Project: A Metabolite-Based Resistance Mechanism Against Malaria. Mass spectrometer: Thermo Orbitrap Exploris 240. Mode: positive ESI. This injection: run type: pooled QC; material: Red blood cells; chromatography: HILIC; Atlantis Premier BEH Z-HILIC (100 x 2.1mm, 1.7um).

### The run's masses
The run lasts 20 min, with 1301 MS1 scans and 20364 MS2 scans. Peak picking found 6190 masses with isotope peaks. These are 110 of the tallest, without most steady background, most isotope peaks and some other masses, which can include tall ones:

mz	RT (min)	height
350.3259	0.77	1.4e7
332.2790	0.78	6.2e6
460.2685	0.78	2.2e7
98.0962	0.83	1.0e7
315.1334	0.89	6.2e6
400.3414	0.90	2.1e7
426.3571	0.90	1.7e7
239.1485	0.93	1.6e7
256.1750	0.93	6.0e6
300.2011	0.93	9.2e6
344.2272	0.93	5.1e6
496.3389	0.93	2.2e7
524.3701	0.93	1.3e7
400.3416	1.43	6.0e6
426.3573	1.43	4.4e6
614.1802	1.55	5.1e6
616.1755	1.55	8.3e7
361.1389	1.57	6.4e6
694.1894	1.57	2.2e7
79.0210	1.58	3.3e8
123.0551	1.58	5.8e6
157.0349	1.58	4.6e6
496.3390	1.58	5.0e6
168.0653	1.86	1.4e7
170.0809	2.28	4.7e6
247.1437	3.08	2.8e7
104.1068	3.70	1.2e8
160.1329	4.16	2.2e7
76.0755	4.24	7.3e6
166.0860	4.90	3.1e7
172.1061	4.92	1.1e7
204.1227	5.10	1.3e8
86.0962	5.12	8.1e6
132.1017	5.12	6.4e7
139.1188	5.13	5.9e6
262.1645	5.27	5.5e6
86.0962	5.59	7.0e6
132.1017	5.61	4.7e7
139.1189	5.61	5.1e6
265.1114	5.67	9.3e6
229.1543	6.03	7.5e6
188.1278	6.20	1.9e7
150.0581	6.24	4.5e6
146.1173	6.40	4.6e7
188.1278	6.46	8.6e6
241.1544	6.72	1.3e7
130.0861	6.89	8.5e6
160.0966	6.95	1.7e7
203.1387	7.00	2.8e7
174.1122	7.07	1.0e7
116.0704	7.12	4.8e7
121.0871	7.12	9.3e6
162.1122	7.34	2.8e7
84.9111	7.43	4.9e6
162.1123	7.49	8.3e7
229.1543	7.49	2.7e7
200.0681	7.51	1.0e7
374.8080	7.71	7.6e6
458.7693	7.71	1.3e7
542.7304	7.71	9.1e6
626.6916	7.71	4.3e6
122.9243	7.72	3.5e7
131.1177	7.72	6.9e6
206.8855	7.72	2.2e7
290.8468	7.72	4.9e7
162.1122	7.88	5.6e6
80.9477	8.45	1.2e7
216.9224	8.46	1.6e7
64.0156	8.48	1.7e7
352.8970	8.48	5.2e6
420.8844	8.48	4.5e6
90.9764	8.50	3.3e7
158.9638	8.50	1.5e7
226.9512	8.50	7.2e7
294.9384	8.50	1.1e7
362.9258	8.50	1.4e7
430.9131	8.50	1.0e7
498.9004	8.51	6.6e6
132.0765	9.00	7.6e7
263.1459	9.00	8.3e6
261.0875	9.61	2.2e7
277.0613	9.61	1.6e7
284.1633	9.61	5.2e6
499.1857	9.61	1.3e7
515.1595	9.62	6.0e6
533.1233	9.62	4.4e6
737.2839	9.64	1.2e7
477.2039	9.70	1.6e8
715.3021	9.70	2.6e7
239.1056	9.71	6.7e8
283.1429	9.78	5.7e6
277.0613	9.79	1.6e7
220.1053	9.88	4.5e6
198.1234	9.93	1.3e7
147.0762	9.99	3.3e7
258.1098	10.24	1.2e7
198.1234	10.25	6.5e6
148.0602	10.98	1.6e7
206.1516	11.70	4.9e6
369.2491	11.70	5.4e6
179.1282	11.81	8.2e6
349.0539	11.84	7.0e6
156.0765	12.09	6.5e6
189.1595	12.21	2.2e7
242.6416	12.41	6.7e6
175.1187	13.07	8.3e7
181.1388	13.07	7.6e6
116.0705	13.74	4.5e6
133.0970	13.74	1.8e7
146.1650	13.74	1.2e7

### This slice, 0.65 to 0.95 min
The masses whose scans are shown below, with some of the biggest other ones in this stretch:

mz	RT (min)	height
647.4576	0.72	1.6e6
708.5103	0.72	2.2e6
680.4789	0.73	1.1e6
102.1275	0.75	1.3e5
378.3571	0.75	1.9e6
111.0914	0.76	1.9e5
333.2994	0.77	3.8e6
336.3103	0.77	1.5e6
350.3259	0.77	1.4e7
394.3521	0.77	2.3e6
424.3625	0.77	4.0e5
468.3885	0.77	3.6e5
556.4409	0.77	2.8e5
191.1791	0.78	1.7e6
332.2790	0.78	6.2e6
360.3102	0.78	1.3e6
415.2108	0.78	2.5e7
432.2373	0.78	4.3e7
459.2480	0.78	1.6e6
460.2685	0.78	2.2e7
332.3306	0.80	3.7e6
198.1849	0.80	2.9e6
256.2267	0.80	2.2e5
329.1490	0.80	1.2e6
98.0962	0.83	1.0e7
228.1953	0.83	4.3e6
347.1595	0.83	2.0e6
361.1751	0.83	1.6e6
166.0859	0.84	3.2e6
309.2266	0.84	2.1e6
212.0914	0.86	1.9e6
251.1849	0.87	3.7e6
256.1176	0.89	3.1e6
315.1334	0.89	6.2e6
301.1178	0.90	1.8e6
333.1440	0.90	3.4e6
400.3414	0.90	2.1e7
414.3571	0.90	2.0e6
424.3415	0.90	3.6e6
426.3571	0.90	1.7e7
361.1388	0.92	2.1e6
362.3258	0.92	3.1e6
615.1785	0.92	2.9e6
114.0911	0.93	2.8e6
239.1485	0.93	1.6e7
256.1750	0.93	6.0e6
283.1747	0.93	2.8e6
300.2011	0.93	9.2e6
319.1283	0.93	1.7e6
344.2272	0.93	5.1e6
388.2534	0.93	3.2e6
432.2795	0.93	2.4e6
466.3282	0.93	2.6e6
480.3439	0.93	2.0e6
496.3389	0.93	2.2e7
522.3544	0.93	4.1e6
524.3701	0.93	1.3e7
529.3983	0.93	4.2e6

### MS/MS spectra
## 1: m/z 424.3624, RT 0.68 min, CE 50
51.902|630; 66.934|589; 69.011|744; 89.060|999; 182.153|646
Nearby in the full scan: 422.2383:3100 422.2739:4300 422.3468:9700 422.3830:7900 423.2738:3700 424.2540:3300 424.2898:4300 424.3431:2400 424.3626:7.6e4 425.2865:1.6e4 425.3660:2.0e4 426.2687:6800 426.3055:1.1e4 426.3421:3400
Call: Ion formula C22H50NO6+; adduct and structure open. A better scan would help confirm this. Some main peaks are unassigned, so the spectrum may be mixed.

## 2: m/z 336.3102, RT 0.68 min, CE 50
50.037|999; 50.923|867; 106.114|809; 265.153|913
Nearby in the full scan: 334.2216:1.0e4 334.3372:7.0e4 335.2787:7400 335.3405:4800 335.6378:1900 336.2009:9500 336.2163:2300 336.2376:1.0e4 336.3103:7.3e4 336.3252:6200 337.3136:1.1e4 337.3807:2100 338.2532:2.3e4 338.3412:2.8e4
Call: Ion formula probably C18H42NO4+. Another ion of the same compound would help confirm this. Some main peaks are unassigned, so the spectrum may be mixed.

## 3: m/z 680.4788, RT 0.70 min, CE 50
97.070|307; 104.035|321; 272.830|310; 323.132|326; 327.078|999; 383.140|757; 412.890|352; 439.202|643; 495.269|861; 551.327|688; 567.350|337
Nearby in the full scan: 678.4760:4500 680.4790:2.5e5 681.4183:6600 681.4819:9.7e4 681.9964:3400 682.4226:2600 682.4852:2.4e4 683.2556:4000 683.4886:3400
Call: Tentatively Tris(2,4-di-tert-butylphenyl)phosphate, CC(C)(C)c1ccc(OP(=O)(Oc2ccc(C(C)(C)C)cc2C(C)(C)C)Oc2ccc(C(C)(C)C)cc2C(C)(C)C)c(C(C)(C)C)c1 (C42H63O4P, [M+NH4]+). (p = 0.55). Class: Organic phosphoric acids and derivatives. Another ion of the same compound would help confirm this.
Fragment ions: 327.078 = C18H16O4P+; 383.140 = C22H24O4P+; 439.202 = C26H32O4P+; 551.327 = C34H48O4P+

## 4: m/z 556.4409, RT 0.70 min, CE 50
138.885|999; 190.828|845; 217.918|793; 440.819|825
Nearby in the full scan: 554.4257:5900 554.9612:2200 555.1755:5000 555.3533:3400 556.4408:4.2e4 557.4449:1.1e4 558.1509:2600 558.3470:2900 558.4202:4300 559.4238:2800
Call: Ion formula probably C28H62NO9+. A better scan would help confirm this. Some main peaks are unassigned, so the spectrum may be mixed.

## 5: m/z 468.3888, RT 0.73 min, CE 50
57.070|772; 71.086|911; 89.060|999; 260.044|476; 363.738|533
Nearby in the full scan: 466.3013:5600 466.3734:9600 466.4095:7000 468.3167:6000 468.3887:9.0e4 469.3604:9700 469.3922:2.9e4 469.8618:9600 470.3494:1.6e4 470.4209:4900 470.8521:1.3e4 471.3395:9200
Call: Ion formula probably C24H54NO7+. (p = 0.56).
Possible structures for C24H50O7 [M+NH4]+ (probability): 0.40 Hexaethylene glycol monododecyl ether, CCCCCCCCCCCCOCCOCCOCCOCCOCCOCCO; 0.60 other
Fragment ions: 57.070 = C4H9+; 71.086 = C5H11+

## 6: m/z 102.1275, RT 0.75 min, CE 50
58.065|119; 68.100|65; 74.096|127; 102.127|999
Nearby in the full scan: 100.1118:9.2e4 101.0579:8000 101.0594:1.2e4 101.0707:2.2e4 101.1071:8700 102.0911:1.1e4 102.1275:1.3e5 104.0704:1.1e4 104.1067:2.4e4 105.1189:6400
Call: C6H16N+; most likely C6H15N as [M+H]+. No structure assigned. (p = 0.84). Class: Organonitrogen compounds.
Possible structures for C6H15N [M+H]+ (probability): 0.41 Triethylamine, CCN(CC)CC; 0.29 hexylamine, CCCCCCN; 0.05 1,3-Dimethylbutylamine, CC(C)CC(C)N; 0.25 other
Fragment ions: 58.065 = C3H8N+; 74.096 = C4H12N+; 102.127 = C6H16N+ precursor

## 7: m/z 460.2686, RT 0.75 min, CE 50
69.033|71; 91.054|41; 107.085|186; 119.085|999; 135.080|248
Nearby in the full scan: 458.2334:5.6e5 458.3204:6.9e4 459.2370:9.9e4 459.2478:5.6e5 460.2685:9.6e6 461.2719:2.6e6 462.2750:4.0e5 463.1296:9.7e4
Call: Ion formula probably C26H38NO6+. A better scan would help confirm this. (p = 0.70).
Fragment ions: 69.033 = C4H5O+; 91.054 = C7H7+; 107.085 = C8H11+; 119.085 = C9H11+; 135.080 = C9H11O+

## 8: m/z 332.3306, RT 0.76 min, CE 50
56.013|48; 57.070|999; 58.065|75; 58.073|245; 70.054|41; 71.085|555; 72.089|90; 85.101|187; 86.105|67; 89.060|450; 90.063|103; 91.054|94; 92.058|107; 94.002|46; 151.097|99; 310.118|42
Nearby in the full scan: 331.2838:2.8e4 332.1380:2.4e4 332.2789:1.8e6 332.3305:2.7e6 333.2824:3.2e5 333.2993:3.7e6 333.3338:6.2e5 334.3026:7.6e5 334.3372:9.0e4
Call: Ion formula probably C23H42N+. (p = 0.78). Class: Benzene and substituted derivatives. A better scan would help confirm this.
Fragment ions: 57.070 = C4H9+; 58.065 = C3H8N+; 71.085 = C5H11+; 85.101 = C6H13+; 91.054 = C7H7+

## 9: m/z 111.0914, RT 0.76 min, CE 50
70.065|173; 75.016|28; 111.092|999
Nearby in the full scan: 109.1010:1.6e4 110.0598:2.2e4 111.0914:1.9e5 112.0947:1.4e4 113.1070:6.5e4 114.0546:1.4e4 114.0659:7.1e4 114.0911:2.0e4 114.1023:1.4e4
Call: Ion formula C6H11N2+; adduct and structure open. A better scan would help confirm this. (p = 0.97).
Fragment ions: 70.065 = C4H8N+; 111.092 = C6H11N2+ precursor

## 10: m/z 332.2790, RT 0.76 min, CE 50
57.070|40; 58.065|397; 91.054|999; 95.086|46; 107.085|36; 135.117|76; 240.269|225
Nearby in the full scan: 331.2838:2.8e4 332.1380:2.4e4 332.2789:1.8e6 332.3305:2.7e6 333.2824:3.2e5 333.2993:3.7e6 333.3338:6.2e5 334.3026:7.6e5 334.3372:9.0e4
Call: Ion formula C18H38NO4+; adduct and structure open. A better scan would help confirm this. (p = 0.92) The spectrum may be mixed.
Fragment ions: 57.070 = C4H9+; 91.054 = C7H7+; 95.086 = C7H11+; 135.117 = C10H15+; 240.269 = C16H34N+

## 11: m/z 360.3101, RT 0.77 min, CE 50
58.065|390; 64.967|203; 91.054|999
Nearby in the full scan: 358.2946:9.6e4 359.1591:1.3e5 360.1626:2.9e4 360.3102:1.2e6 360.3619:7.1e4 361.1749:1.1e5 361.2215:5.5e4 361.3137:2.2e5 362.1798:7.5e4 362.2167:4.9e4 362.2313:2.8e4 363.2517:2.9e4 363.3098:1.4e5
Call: Ion formula probably C20H42NO4+. A better scan would help confirm this. (p = 0.89).
Fragment ions: 58.065 = C3H8N+; 91.054 = C7H7+

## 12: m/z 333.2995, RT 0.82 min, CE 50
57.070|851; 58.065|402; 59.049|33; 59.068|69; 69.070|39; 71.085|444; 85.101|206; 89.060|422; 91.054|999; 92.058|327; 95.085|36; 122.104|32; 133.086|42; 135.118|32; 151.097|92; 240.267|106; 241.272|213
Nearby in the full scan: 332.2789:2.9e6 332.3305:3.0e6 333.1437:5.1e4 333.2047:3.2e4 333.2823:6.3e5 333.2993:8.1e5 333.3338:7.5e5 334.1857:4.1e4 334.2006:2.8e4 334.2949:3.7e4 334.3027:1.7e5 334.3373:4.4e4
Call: Tentatively 2-[2-(2-tridecoxyethoxy)ethoxy]ethanol, CCCCCCCCCCCCCOCCOCCOCCO or a related isomer (C19H40O4, [M+H]+). (p = 0.55) Class: Organooxygen compounds. The spectrum may be mixed.
Fragment ions: 57.070 = C4H9+; 71.085 = C5H11+; 85.101 = C6H13+; 91.054 = C7H7+; 151.097 = C6H15O4+

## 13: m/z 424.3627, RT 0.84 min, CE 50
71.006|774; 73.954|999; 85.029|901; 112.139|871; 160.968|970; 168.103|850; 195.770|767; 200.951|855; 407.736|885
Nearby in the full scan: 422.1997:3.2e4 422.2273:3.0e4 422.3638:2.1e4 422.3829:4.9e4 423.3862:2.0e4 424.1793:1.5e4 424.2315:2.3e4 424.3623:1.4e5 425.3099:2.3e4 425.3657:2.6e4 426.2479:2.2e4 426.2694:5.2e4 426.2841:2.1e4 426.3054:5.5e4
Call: Ion formula probably C22H50NO6+. A better scan would help confirm this. Some main peaks are unassigned, so the spectrum may be mixed.

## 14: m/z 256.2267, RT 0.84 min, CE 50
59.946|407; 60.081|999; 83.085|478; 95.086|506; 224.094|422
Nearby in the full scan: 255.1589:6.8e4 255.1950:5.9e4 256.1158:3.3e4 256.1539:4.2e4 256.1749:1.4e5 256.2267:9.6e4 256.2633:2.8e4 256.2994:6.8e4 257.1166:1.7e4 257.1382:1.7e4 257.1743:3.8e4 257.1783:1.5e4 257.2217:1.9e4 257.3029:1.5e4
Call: Ion formula C15H30NO2+; adduct and structure open. (p = 0.98).
Fragment ions: 60.081 = C3H10N+; 83.085 = C6H11+; 95.086 = C7H11+

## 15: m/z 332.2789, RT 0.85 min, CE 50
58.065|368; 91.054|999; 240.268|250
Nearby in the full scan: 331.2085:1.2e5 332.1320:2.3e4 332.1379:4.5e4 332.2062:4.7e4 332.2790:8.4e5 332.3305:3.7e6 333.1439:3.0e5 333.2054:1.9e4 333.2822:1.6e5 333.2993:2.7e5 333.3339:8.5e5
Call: Ion formula C18H38NO4+; adduct and structure open. (p = 0.99). Class: Fatty Acyls.
Fragment ions: 91.054 = C7H7+; 240.268 = C16H34N+

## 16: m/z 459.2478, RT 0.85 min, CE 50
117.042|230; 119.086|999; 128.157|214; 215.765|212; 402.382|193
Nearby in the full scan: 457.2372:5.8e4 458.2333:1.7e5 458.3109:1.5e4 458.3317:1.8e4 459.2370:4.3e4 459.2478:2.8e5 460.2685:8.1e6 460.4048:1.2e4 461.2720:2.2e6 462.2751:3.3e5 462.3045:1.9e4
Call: Tentative formulas, best first: C25H35N2O6+ 0.18.

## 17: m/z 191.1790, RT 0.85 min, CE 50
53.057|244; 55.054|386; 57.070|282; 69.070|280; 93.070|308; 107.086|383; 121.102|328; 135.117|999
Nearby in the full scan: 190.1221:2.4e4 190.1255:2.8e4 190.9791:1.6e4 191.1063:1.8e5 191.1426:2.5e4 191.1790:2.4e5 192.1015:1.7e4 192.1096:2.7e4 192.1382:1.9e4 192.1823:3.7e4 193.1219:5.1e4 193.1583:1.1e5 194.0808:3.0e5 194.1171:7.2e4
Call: Ion formula C14H23+; adduct and structure open. A better scan would help confirm this. (p = 0.98).
Fragment ions: 55.054 = C4H7+; 57.070 = C4H9+; 69.070 = C5H9+; 93.070 = C7H9+; 107.086 = C8H11+; 121.102 = C9H13+; 135.117 = C10H15+

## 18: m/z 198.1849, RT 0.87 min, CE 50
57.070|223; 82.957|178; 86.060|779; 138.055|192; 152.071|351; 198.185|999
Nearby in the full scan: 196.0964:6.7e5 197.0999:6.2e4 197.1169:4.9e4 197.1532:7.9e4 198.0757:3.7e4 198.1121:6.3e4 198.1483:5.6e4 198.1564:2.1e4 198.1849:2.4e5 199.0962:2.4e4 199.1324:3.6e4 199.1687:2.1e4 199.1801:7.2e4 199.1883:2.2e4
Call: C12H24NO+; most likely C12H23NO as [M+H]+. No structure assigned. (p = 0.83).
Possible structures for C12H23NO [M+H]+ (probability): 0.42 N-Octyl-2-pyrrolidone, CCCCCCCCN1CCCC1=O; 0.58 other
Fragment ions: 57.070 = C4H9+; 86.060 = C4H8NO+; 198.185 = C12H24NO+ precursor

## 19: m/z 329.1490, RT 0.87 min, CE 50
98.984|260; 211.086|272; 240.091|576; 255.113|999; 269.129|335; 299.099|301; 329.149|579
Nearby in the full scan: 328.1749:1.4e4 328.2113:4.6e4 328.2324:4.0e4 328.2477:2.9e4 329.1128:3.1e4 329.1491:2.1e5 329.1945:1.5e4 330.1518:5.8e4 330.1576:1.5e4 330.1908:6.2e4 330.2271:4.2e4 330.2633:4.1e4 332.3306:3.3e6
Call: Ion formula probably C18H21N2O4+. (p = 0.58).
Fragment ions: 211.086 = C13H11N2O+; 255.113 = C15H15N2O2+; 269.129 = C16H17N2O2+; 329.149 = C18H21N2O4+ precursor

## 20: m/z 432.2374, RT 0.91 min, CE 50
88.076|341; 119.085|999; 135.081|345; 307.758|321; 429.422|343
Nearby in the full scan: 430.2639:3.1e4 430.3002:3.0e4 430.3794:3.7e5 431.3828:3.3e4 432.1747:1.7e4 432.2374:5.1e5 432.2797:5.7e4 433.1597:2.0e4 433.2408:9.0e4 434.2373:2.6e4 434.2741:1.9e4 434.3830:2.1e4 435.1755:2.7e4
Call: Ion formula probably C24H34NO6+. (p = 0.51).
Fragment ions: 88.076 = C4H10NO+; 119.085 = C9H11+

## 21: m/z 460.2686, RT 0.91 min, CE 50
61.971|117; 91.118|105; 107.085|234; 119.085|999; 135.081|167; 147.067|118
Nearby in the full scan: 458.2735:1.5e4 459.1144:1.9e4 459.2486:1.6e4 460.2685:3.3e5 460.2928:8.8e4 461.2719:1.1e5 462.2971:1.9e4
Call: Ion formula probably C26H38NO6+. A better scan would help confirm this. (p = 0.70).
Fragment ions: 107.085 = C8H11+; 119.085 = C9H11+; 135.081 = C9H11O+

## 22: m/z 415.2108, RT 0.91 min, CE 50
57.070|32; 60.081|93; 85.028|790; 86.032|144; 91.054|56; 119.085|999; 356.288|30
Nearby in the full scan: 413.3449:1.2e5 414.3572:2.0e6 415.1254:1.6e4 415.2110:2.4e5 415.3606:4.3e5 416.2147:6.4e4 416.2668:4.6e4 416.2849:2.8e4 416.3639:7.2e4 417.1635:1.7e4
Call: C24H31O6+; most likely C24H30O6 as [M+H]+. No structure assigned. (p = 0.74) The spectrum may be mixed.
Possible structures for C24H32O7 [M+H-H2O]+ (probability): 0.11 Schizandrin, COc1cc2c(c(OC)c1OC)-c1c(cc(OC)c(OC)c1OC)CC(C)(O)C(C)C2; 0.89 other
Fragment ions: 85.028 = C4H5O2+; 91.054 = C7H7+; 119.085 = C9H11+

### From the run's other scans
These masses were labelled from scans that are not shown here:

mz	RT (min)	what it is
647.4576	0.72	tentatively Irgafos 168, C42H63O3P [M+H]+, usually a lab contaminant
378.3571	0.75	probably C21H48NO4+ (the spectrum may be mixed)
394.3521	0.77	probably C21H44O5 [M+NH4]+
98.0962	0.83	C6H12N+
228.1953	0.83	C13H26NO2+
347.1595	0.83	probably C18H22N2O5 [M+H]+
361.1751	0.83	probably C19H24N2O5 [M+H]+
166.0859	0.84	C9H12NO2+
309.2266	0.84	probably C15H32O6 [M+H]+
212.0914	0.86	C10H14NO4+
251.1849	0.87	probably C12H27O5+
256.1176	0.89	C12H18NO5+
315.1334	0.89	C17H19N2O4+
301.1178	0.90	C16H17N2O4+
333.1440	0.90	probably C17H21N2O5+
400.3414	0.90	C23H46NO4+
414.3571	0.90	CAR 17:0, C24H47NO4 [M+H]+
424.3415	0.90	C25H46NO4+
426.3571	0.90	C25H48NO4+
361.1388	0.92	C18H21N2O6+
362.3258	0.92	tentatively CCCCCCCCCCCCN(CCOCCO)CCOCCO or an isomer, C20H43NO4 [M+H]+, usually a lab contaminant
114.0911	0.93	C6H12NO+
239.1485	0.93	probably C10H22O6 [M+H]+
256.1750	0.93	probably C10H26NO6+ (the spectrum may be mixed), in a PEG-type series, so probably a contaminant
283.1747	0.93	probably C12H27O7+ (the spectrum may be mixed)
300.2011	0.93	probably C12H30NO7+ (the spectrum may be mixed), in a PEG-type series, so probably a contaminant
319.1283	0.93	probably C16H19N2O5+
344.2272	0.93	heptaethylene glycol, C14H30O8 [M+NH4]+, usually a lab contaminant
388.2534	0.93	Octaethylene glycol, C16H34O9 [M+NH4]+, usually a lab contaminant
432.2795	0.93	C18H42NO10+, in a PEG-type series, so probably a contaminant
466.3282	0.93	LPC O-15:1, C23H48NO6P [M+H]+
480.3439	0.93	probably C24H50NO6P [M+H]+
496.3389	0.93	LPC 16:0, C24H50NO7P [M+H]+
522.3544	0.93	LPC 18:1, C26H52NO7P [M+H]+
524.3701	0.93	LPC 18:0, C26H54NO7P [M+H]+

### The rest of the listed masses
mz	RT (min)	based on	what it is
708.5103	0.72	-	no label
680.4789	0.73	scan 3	tentatively Tris(2,4-di-tert-butylphenyl)phosphate, C42H63O4P [M+NH4]+, usually a lab contaminant
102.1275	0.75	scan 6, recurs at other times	probably C6H15N [M+H]+ (perhaps background, or a peak's tail)
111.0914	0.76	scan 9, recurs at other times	probably C6H11N2+ (perhaps background, or a peak's tail)
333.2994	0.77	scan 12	tentatively 2-[2-(2-tridecoxyethoxy)ethoxy]ethanol or an isomer, C19H40O4 [M+H]+ (the spectrum may be mixed), usually a lab contaminant
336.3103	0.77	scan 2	tentatively C18H42NO4+ (the spectrum may be mixed), in a PEG-type series, so probably a contaminant
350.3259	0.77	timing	probably [M+NH4]+ of the molecule that gives 333.2994 (tentatively 2-[2-(2-tridecoxyethoxy)ethoxy]ethanol or an isomer), usually a lab contaminant
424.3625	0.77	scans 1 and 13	probably C22H50NO6+ (the spectrum may be mixed), in a PEG-type series, so probably a contaminant
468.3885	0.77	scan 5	tentatively C24H54NO7+, in a PEG-type series, so probably a contaminant
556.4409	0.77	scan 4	tentatively C28H62NO9+ (the spectrum may be mixed), in a PEG-type series, so probably a contaminant
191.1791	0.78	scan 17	probably C14H23+
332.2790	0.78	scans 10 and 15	probably C18H38NO4+ (the spectrum may be mixed)
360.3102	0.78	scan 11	tentatively C20H42NO4+
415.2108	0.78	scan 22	probably C24H30O6 [M+H]+ (the spectrum may be mixed)
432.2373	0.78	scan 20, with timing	probably [M+NH4]+ of the molecule that gives 415.2108 (C24H30O6)
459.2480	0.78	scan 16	no label
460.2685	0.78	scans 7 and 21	tentatively C26H38NO6+
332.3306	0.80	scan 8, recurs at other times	tentatively C23H42N+ (perhaps background, or a peak's tail)
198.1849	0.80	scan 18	probably C12H23NO [M+H]+
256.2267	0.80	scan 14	C15H30NO2+
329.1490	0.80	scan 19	tentatively C18H21N2O4+
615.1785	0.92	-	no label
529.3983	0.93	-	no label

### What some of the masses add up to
- At 0.77 min, 2 masses probably come from one molecule, tentatively 2-[2-(2-tridecoxyethoxy)ethoxy]ethanol or an isomer (C19H40O4), usually a lab contaminant: 333.2994 [M+H]+ and 350.3259 [M+NH4]+.
- At 0.78 min, 2 masses probably come from one molecule, C24H30O6: 415.2108 [M+H]+ and 432.2373 [M+NH4]+.